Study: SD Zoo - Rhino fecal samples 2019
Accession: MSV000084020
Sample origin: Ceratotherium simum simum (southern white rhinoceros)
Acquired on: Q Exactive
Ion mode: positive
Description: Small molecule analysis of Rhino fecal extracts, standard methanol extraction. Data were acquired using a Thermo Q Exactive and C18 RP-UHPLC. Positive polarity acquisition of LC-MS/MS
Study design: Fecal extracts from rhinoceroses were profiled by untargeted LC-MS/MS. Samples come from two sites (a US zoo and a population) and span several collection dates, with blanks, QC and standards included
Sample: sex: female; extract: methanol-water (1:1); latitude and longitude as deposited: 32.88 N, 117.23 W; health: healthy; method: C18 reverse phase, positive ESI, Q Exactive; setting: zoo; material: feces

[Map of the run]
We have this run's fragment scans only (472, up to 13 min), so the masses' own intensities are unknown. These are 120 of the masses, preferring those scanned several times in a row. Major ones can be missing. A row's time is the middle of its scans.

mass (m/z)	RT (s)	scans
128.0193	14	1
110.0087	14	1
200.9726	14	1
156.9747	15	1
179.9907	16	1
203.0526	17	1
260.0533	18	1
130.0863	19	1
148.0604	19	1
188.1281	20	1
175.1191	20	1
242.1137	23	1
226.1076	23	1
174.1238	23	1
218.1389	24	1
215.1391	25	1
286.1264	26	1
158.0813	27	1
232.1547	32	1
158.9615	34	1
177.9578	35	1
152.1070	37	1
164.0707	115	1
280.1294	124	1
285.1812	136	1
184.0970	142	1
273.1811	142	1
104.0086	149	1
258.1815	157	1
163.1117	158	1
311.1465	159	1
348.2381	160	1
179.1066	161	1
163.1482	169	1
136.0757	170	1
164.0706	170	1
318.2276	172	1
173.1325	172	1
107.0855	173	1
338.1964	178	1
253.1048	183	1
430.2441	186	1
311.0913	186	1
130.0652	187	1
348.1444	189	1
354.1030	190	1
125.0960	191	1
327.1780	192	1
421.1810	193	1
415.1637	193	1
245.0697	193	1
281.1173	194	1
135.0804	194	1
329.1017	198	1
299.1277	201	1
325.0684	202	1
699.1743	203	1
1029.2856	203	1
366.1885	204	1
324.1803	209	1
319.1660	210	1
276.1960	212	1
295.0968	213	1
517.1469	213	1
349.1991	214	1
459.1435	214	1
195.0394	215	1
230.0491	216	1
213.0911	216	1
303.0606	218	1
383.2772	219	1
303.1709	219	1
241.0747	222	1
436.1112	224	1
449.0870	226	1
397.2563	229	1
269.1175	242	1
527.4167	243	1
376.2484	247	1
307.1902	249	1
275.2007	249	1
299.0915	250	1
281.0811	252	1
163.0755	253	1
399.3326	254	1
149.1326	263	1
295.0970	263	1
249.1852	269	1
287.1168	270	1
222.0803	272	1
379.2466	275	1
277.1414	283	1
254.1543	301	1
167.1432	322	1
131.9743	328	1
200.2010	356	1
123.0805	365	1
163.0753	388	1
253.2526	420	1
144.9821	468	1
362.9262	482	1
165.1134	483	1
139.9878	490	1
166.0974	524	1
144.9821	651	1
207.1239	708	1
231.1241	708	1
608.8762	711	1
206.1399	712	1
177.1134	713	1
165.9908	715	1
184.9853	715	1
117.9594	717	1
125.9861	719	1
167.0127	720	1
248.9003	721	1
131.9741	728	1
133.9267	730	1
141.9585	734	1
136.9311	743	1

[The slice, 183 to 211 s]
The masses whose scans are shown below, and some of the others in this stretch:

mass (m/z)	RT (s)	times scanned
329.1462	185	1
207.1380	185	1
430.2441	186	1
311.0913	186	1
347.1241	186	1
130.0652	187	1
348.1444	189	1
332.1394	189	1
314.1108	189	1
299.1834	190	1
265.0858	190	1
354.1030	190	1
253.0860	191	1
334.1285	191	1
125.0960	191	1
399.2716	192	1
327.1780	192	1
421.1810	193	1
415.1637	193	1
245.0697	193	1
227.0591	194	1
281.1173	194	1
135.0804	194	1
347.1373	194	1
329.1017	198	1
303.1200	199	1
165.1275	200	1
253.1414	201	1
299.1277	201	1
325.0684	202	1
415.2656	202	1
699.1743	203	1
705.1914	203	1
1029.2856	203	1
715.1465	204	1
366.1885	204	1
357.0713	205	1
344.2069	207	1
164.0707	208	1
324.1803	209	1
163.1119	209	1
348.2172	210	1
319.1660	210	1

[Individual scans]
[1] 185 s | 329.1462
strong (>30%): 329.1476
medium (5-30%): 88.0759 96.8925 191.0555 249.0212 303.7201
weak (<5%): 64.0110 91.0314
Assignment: Tentative composition C16H22N2NaO4+. A better scan would help confirm this.

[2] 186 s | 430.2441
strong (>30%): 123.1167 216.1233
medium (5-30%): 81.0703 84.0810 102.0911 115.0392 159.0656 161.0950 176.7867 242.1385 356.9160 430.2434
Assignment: [M+H]+ of C21H35NO8, probably COC(=O)CCC(=O)OCCN1C(C)(C)CC(OC(=O)CCC(=O)OC)CC1(C)C. Class: Carboxylic acids and derivatives.
Peaks:
  81.0703 = C6H9+
  84.0810 = C5H10N+ tetrahydropyridinium (piperidine type)
  102.0911 = C5H12NO+
  115.0392 = C5H7O3+
  123.1167 = C9H15+
  159.0656 = C7H11O4+
  216.1233 = C10H18NO4+
  242.1385 = C12H20NO4+ loss of C9H16O4
  430.2434 = C21H36NO8+ (precursor)
Ranked candidates for C21H35NO8 [M+H]+:
  COC(=O)CCC(=O)OCCN1C(C)(C)CC(OC(=O)CCC(=O)OC)CC1(C)C (0.77)
  something else (0.23)

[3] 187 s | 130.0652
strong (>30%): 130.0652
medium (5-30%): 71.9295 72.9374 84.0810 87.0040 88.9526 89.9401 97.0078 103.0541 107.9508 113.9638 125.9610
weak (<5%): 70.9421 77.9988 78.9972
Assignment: Tentative composition C9H8N+.

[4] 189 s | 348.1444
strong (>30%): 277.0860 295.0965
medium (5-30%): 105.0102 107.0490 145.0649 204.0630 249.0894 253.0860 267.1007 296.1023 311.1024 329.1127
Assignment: Likely formula C18H18O6 ([M+NH4]+, ion C18H22NO6+).
Peaks:
  107.0490 = C7H7O+
  145.0649 = C10H9O+
  253.0860 = C16H13O3+
  277.0860 = C18H13O3+
  295.0965 = C18H15O4+ loss of 2 H2O + NH3
Ranked candidates for C18H18O6 [M+NH4]+:
  O=C(O)CCc1ccc(O)c(-c2cc(CCC(=O)O)ccc2O)c1 (0.11)
  something else (0.89)

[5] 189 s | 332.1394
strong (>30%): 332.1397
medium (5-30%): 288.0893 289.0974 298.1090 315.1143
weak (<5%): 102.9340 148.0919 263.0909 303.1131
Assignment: Likely formula C20H17N3O2 ([M+H]+, ion C20H18N3O2+).

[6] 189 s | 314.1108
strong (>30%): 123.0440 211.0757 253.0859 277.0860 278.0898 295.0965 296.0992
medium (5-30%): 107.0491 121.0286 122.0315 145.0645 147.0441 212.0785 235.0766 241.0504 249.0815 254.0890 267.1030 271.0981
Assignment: Tentative composition C18H17O5+. What was isolated is the M+1 isotope of that ion.

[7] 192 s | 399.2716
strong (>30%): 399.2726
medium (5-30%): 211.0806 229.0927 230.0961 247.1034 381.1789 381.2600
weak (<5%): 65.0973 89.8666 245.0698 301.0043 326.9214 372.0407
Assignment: Tentative composition C20H40NaO6+.

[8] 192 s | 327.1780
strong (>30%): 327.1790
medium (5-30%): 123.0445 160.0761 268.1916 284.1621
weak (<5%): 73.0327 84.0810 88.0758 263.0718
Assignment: Tentative composition C20H24NO3+. What was isolated is the M+1 isotope of that ion.

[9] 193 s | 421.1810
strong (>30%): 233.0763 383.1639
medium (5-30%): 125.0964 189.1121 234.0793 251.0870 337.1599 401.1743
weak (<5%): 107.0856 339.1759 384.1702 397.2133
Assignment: Precursor loses HF to 401.1743. Low-mass fragments fit 125.0964 C8H13O+.

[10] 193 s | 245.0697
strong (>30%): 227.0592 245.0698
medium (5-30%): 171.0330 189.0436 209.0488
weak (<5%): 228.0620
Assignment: Likely metal adduct ion.

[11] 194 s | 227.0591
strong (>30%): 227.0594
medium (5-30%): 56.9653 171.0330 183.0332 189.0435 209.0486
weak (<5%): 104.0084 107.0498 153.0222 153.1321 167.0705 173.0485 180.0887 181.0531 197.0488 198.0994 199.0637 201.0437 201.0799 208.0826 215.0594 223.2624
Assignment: Likely metal adduct ion.

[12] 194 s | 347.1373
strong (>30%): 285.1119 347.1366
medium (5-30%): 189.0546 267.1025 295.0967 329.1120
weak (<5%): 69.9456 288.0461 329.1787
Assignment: Tentatively O=C(CCc1ccc(O)cc1)NCCc1c[nH]c2ccc(O)cc12 (C19H20N2O3, [M+Na]+). This ion alone may not settle the call.
Peaks:
  189.0546 = C11H9O3+ loss of C8H11N2Na
  267.1025 = C17H15O3+ loss of C2H5N2Na
  285.1119 = C18H16NNaO+•
  347.1366 = C19H20N2NaO3+ (precursor)

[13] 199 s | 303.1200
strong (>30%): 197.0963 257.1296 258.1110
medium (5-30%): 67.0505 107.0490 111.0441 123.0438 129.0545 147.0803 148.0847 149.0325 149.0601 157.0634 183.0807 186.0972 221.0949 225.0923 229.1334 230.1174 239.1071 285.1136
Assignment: Low-mass fragments fit 147.0803 C10H11O+, 129.0545 C6H9O3+, 123.0438 C7H7O2+, 111.0441 C6H7O2+, 107.0490 C7H7O+.

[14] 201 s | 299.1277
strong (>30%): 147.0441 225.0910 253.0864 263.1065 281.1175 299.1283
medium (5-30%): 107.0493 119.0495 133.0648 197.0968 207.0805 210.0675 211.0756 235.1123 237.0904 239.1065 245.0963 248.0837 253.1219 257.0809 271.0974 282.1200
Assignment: [M+H]+ of C18H18O4, probably Enterolactone, O=C1OCC(Cc2cccc(O)c2)C1Cc1cccc(O)c1.
Peaks:
  107.0493 = C7H7O+ loss of C11H12O3
  119.0495 = C8H7O+ loss of C10H12O3
  133.0648 = C9H9O+ loss of C9H10O3
  147.0441 = C9H7O2+ loss of C9H12O2
  197.0968 = C14H13O+ loss of C4H6O3
  207.0805 = C15H11O+ loss of C3H8O3
  211.0756 = C14H11O2+ loss of C4H8O2
  225.0910 = C15H13O2+ loss of C3H6O2
  235.1123 = C17H15O+ loss of CH2O2 + H2O
  237.0904 = C16H13O2+ loss of C2H6O2
  239.1065 = C16H15O2+ loss of C2H4O2
  245.0963 = C18H13O+ loss of 3 H2O
  248.0837 = C17H12O2+•
  253.0864 = C16H13O3+ loss of C2H6O
  253.1219 = C17H17O2+ loss of CH2O2
  257.0809 = C15H13O4+ loss of C3H6
  263.1065 = C18H15O2+ loss of 2 H2O
  271.0974 = C16H15O4+ loss of C2H4
  281.1175 = C18H17O3+ loss of H2O
  299.1283 = C18H19O4+ (precursor)
Ranked candidates for C18H18O4 [M+H]+:
  Enterolactone, O=C1OCC(Cc2cccc(O)c2)C1Cc1cccc(O)c1 (0.74)
  something else (0.26)

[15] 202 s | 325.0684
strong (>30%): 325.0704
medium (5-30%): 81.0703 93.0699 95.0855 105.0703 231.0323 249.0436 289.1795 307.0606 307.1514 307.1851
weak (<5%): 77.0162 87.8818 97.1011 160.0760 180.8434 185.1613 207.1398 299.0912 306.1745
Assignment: Tentative composition C16H14NaO6+. A better scan would help confirm this.

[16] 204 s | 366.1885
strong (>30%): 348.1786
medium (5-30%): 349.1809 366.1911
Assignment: Tentative composition C17H29NNaO6+. This ion alone may not settle the call.
Peaks:
  348.1786 = C17H27NNaO5+ loss of H2O
  366.1911 = C17H29NNaO6+ (precursor)

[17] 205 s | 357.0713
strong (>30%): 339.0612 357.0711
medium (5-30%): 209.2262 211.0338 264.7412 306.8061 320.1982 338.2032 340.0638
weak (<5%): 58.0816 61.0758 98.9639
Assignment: Precursor loses H2O to 339.0612. Formula candidates: C17H13N2O7+ 0.58. The first would be C17H12N2O7 as [M+H]+.

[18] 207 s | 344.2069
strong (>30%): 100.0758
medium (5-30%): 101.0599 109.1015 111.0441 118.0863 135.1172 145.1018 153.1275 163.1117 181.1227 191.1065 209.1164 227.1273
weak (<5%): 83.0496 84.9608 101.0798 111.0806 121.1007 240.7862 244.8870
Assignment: Likely formula C17H29NO6 ([M+H]+, ion C17H30NO6+).
Peaks:
  83.0496 = C5H7O+
  100.0758 = C5H10NO+
  101.0599 = C5H9O2+
  109.1015 = C8H13+
  111.0441 = C6H7O2+
  118.0863 = C5H12NO2+
  135.1172 = C10H15+
  145.1018 = C11H13+
  153.1275 = C10H17O+ loss of C7H13NO5
  163.1117 = C11H15O+ loss of C6H15NO5
  181.1227 = C11H17O2+ loss of C6H13NO4
  227.1273 = C12H19O4+ loss of C5H11NO2

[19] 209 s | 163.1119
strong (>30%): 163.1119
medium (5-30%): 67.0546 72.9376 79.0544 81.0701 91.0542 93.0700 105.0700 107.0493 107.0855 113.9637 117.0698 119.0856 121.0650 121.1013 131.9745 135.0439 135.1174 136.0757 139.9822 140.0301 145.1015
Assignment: Ion formula C11H15O+; adduct and structure open.
Peaks:
  67.0546 = C5H7+ loss of C6H8O
  79.0544 = C6H7+ loss of C5H8O
  81.0701 = C6H9+ loss of C5H6O
  91.0542 = C7H7+ loss of C4H8O
  93.0700 = C7H9+ loss of C4H6O
  105.0700 = C8H9+ loss of C3H6O
  107.0493 = C7H7O+ loss of C4H8
  107.0855 = C8H11+ loss of C3H4O
  117.0698 = C9H9+ loss of C2H6O
  119.0856 = C9H11+ loss of C2H4O
  121.0650 = C8H9O+ loss of C3H6
  121.1013 = C9H13+ loss of C2H2O
  135.1174 = C10H15+ loss of CO
  145.1015 = C11H13+ loss of H2O
  163.1119 = C11H15O+ (precursor)

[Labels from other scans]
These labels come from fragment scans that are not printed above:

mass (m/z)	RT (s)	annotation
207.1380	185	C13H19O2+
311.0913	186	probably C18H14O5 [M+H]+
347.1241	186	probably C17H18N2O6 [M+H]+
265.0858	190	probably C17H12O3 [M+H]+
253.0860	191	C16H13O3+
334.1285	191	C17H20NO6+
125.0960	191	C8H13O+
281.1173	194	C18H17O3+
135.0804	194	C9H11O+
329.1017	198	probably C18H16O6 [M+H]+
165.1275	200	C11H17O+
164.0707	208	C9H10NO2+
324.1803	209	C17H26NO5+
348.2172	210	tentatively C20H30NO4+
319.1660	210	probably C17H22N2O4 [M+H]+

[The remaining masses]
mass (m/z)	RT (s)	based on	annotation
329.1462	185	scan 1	tentatively C16H22N2NaO4+
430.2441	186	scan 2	likely COC(=O)CCC(=O)OCCN1C(C)(C)CC(OC(=O)CCC(=O)OC)CC1(C)C, C21H35NO8 [M+H]+, usually a lab contaminant
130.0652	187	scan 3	tentatively C9H8N+
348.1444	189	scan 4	probably C18H18O6 [M+NH4]+
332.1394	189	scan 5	probably C20H17N3O2 [M+H]+
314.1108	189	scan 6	perhaps an isotope peak of C18H17O5+
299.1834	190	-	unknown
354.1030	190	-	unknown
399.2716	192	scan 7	tentatively C20H40NaO6+
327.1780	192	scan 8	perhaps an isotope peak of C20H24NO3+
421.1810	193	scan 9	unknown
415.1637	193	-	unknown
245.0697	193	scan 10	probably a metal adduct ion
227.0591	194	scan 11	probably a metal adduct ion
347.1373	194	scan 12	tentatively O=C(CCc1ccc(O)cc1)NCCc1c[nH]c2ccc(O)cc12, C19H20N2O3 [M+Na]+
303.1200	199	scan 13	unknown
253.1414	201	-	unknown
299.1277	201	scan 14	likely Enterolactone, C18H18O4 [M+H]+
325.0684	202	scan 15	tentatively C16H14NaO6+
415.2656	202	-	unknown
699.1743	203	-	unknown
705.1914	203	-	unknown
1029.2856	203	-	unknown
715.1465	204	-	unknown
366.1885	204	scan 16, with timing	probably [M+Na]+ of the molecule that gives 344.2069 (C17H29NO6)
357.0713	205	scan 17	unknown
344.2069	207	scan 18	probably C17H29NO6 [M+H]+
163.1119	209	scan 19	C11H15O+

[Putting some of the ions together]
- At 207 s, 2 masses probably come from one molecule, C17H29NO6: 344.2069 [M+H]+ and 366.1885 [M+Na]+.